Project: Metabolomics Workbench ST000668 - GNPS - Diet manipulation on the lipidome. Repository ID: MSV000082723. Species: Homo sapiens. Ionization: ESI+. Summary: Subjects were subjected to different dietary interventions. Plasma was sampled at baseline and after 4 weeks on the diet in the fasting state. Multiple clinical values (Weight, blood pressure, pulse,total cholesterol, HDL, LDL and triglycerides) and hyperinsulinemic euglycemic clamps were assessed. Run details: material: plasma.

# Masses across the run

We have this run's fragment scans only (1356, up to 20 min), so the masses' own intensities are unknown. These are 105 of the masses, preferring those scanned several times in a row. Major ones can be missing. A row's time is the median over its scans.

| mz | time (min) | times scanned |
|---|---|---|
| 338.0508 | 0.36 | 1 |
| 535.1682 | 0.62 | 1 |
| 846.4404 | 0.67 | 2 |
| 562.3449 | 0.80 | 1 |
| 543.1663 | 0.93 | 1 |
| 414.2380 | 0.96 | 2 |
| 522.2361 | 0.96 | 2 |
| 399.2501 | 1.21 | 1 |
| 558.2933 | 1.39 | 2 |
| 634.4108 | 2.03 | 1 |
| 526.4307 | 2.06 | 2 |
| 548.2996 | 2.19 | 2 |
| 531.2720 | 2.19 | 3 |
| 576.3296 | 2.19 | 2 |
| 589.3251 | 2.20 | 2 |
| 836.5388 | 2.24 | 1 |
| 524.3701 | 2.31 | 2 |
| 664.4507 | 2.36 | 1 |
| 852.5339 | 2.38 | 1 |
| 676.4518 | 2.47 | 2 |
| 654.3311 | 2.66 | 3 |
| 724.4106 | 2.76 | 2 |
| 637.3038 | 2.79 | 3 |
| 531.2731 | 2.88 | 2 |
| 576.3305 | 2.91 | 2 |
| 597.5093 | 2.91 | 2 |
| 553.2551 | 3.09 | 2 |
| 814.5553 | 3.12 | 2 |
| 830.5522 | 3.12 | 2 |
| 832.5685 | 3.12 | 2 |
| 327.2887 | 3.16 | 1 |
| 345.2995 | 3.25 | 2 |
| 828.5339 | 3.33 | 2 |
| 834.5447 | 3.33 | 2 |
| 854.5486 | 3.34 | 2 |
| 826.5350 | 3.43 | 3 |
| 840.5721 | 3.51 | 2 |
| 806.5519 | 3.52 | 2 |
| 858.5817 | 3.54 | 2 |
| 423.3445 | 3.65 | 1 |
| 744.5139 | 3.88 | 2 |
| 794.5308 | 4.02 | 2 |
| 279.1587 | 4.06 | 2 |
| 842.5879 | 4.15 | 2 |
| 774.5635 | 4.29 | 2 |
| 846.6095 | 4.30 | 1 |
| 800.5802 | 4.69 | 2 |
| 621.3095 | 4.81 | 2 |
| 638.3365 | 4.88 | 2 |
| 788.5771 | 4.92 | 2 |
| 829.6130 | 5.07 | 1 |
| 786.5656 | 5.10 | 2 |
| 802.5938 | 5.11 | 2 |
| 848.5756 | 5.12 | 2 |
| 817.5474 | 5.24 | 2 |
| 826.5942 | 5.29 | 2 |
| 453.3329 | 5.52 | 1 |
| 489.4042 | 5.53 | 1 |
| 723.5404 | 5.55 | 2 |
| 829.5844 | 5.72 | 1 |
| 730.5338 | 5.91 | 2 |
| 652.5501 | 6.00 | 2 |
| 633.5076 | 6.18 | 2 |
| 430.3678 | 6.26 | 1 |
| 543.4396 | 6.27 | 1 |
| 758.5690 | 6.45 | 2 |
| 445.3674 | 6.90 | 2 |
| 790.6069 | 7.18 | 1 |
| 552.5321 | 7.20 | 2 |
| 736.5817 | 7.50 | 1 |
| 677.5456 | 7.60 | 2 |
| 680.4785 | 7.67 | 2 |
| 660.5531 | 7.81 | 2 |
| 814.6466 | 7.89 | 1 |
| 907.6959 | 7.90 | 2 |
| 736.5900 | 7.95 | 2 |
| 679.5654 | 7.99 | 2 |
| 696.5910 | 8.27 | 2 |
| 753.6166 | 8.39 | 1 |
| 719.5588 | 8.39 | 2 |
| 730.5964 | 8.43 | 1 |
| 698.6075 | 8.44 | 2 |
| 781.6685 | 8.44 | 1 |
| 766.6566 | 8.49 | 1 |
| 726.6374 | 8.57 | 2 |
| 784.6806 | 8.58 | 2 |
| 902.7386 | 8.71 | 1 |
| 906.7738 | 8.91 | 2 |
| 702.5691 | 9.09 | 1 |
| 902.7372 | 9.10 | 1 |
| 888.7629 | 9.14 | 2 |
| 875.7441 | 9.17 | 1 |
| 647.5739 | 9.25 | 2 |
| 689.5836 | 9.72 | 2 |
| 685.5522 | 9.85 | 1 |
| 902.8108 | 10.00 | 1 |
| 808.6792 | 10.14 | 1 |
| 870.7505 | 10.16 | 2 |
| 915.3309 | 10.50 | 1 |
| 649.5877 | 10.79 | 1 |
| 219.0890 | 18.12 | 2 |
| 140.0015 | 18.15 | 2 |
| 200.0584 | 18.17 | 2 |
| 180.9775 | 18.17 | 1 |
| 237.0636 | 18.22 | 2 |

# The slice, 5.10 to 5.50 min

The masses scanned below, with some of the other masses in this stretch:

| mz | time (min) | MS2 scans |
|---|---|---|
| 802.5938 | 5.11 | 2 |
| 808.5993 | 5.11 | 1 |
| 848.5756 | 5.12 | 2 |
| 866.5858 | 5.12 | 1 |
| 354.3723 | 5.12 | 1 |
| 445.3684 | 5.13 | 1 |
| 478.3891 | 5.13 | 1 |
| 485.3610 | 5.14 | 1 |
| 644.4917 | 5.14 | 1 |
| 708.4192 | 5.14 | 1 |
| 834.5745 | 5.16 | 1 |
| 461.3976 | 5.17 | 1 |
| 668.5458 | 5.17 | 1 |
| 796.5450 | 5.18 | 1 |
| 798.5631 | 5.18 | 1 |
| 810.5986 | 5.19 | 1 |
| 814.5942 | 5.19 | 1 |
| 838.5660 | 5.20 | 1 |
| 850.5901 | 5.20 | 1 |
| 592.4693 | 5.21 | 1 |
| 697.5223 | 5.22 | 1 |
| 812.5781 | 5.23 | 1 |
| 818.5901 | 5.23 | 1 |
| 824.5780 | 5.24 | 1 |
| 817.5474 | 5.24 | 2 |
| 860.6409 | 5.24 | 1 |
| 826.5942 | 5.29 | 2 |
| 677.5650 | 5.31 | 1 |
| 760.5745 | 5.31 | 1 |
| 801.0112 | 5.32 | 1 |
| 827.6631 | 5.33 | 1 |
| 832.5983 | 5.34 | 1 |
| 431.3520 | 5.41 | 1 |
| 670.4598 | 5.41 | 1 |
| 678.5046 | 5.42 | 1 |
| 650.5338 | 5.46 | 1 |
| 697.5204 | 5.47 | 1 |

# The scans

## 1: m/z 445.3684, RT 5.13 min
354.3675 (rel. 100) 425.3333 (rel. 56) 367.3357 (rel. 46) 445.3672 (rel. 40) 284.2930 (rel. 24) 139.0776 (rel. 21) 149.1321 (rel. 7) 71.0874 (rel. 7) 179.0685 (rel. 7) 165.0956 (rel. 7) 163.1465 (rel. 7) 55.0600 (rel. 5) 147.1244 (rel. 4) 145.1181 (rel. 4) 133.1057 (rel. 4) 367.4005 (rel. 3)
Ion formula probably C29H49O3+. This scan alone may not settle the call. Some main peaks are unassigned, so the spectrum may be mixed.

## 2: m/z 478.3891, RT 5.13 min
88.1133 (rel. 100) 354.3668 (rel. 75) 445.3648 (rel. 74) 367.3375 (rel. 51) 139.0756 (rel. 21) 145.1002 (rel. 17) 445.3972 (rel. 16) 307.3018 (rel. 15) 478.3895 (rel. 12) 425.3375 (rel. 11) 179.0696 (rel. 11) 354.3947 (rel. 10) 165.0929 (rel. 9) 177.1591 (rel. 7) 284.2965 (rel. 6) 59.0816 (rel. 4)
Ion formula probably C29H52NO4+. This scan alone may not settle the call.

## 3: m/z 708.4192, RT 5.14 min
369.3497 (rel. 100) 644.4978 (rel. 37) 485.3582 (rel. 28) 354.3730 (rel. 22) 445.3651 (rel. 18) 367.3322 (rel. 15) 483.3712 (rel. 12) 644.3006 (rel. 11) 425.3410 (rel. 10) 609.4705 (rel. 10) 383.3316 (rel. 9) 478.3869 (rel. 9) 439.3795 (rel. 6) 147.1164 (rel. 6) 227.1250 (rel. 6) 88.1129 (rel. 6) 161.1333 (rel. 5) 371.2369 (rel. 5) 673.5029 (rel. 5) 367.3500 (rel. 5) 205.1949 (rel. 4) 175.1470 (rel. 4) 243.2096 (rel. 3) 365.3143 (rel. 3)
By mass alone: 147.1164 C11H15+, 88.1129 C5H14N+. Formula: undetermined. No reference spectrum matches.

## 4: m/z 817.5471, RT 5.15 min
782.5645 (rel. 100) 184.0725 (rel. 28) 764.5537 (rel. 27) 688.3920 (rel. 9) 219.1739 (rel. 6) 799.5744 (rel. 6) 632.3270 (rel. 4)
Ion formula probably C48H73N4O7+. This scan alone may not settle the call.

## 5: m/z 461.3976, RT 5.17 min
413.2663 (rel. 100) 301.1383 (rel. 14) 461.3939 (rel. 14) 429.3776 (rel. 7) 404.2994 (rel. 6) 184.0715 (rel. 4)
Ion formula probably C30H53O3+. This scan alone may not settle the call. Some main peaks are unassigned, so the spectrum may be mixed.

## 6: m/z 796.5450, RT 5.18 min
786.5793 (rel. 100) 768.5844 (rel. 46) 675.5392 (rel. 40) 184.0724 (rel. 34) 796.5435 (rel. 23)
Ion formula probably C44H79NO9P+. Some main peaks are unassigned, so the spectrum may be mixed.

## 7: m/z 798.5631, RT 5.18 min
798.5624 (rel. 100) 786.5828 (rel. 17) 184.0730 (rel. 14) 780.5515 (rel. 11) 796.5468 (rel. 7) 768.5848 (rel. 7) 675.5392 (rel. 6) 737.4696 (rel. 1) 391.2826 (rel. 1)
Ion formula probably C44H81NO9P+.

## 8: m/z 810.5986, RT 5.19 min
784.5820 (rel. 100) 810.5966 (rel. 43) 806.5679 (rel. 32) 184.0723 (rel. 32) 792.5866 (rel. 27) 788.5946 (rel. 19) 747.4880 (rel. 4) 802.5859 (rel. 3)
C46H85NO8P+; most likely C46H84NO8P as [M+H]+. No structure assigned. Likely class: Glycerophospholipids.
Peak formulas, by exact mass:
784.5820: C44H83NO8P+ (C2H2 lost)
792.5866: C46H83NO7P+ (H2O lost)
810.5966: precursor

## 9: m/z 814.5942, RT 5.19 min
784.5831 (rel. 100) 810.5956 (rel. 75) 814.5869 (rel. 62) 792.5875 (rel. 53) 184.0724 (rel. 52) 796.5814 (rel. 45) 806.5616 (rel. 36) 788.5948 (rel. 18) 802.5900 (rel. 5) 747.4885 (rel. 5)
Mass differences fit H2O to 796.5814, CH2O to 784.5831. Formula: undetermined. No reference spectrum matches.

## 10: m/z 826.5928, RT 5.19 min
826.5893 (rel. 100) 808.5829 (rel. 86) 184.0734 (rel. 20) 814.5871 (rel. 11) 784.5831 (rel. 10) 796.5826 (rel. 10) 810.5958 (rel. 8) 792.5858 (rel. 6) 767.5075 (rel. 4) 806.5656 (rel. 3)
Ion formula probably C46H85NO9P+.
Peak formulas, by exact mass:
784.5831: C44H83NO8P+ (C2H2O lost)
796.5826: C45H83NO8P+ (CH2O lost)
808.5829: C46H83NO8P+ (H2O lost)
826.5893: precursor

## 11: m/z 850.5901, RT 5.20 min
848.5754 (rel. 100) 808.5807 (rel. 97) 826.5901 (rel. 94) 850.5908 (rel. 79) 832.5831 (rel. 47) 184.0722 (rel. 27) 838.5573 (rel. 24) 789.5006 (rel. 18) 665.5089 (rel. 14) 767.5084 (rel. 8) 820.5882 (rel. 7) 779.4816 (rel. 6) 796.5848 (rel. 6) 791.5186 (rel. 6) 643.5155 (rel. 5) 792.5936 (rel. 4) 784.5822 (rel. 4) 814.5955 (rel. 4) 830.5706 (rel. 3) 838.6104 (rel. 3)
Mass differences fit H2O to 832.5831, C2H2O to 808.5807. Formula: undetermined. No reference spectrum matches.

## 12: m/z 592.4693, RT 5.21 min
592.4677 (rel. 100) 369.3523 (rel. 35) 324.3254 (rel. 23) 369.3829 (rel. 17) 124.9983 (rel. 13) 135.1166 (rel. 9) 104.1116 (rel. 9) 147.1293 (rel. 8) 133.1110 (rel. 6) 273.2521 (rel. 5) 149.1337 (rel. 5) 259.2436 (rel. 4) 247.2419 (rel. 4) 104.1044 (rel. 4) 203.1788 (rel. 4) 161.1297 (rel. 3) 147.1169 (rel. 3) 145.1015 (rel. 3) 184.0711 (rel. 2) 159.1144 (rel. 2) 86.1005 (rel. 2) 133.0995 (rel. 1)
By mass alone: 147.1169 C11H15+, 145.1015 C11H13+, 135.1166 C10H15+. Formula: undetermined. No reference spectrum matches.

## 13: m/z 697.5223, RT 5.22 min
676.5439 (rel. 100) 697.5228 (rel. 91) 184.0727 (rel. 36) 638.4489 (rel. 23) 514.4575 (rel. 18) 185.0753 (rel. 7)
Ion formula probably C37H75N2NaO6P+.

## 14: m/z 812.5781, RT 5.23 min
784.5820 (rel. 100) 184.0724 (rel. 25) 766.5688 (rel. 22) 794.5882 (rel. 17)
C45H83NO9P+; most likely C45H82NO9P as [M+H]+. No structure assigned.
Peak formulas, by exact mass:
766.5688: C44H81NO7P+ (CH2O2 lost)
784.5820: C44H83NO8P+ (CO lost)

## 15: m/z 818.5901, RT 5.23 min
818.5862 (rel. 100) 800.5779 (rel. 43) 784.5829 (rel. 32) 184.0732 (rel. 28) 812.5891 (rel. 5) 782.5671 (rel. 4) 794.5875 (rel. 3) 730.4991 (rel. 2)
A weak lead: PC 36:2;O2, C44H84NO10P, [M+H]+.
Peak formulas, by exact mass:
782.5671: C44H81NO8P+ (2 H2O lost)
800.5779: C44H83NO9P+ (H2O lost)
818.5862: precursor

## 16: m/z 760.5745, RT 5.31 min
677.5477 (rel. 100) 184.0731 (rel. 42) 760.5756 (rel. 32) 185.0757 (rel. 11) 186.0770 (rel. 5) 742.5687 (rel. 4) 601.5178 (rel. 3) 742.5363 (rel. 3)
Ion formula probably C42H81NO8P+. The selected precursor is its M+2 isotope peak.

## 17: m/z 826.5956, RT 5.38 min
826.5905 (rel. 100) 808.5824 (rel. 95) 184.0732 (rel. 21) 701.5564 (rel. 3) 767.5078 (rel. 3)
C46H85NO9P+; most likely C46H84NO9P as [M+H]+. No structure assigned.
Peak formulas, by exact mass:
808.5824: C46H83NO8P+ (H2O lost)
826.5905: precursor

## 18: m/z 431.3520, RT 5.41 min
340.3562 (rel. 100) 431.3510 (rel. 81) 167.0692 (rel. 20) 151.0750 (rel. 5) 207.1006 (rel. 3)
Ion formula probably C28H47O3+. This scan alone may not settle the call.

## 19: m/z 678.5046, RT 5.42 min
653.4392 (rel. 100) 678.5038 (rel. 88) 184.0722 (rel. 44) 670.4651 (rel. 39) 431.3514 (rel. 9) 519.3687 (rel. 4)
Ion formula C36H73NO8P+; adduct and structure open. Some main peaks are unassigned, so the spectrum may be mixed.

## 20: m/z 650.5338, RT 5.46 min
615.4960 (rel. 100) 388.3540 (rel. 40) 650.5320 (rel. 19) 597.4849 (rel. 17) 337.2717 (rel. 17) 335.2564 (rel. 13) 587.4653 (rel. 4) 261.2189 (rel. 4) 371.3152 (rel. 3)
C39H72NO6+; most likely C39H68O6 as [M+NH4]+. No structure assigned.
Peak formulas, by exact mass:
335.2564: C21H35O3+
337.2717: C21H37O3+
587.4653: C37H63O5+
597.4849: C39H65O4+ (2 H2O + NH3 lost)
615.4960: C39H67O5+ (H2O + NH3 lost)
650.5320: precursor

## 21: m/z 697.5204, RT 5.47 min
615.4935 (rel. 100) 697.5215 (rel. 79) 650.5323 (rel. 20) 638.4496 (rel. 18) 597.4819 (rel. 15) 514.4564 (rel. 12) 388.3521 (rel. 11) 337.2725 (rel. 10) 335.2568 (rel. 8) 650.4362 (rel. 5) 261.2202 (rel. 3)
Ion formula probably C37H75N2NaO6P+. This scan alone may not settle the call.

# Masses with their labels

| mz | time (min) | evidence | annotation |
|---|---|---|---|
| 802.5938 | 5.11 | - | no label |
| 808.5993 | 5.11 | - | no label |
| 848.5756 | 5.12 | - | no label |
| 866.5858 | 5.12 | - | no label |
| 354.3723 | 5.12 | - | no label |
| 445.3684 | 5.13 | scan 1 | tentatively C29H49O3+ (the spectrum may be mixed) |
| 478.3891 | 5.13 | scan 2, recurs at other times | tentatively C29H52NO4+ (perhaps background, or a peak's tail) |
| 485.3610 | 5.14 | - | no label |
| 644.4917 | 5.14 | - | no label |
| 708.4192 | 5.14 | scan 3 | no label |
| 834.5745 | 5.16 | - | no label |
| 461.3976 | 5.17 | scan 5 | tentatively C30H53O3+ (the spectrum may be mixed) |
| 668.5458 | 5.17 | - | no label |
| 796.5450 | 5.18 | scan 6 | tentatively C44H79NO9P+ (the spectrum may be mixed) |
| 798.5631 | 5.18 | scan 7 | tentatively C44H81NO9P+ |
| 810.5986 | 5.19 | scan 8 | probably C46H84NO8P [M+H]+ |
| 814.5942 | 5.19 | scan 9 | no label |
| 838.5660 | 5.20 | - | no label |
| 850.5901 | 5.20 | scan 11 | no label |
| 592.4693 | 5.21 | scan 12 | no label |
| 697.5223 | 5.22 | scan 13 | tentatively C37H75N2NaO6P+ |
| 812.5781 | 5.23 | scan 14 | probably C45H82NO9P [M+H]+ |
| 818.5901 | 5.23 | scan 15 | tentatively PC 36:2;O2, C44H84NO10P [M+H]+ |
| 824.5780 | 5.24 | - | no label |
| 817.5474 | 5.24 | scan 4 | tentatively C48H73N4O7+ |
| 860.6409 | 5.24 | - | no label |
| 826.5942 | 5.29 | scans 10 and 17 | probably C46H84NO9P [M+H]+ |
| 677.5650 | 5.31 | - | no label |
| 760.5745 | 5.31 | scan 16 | perhaps an isotope peak of C42H81NO8P+ |
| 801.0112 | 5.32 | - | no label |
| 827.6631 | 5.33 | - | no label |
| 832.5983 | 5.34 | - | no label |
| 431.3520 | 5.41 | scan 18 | tentatively C28H47O3+ |
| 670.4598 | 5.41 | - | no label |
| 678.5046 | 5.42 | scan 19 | probably C36H73NO8P+ (the spectrum may be mixed) |
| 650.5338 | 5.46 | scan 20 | probably C39H68O6 [M+NH4]+ |
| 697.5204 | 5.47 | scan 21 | tentatively C37H75N2NaO6P+ |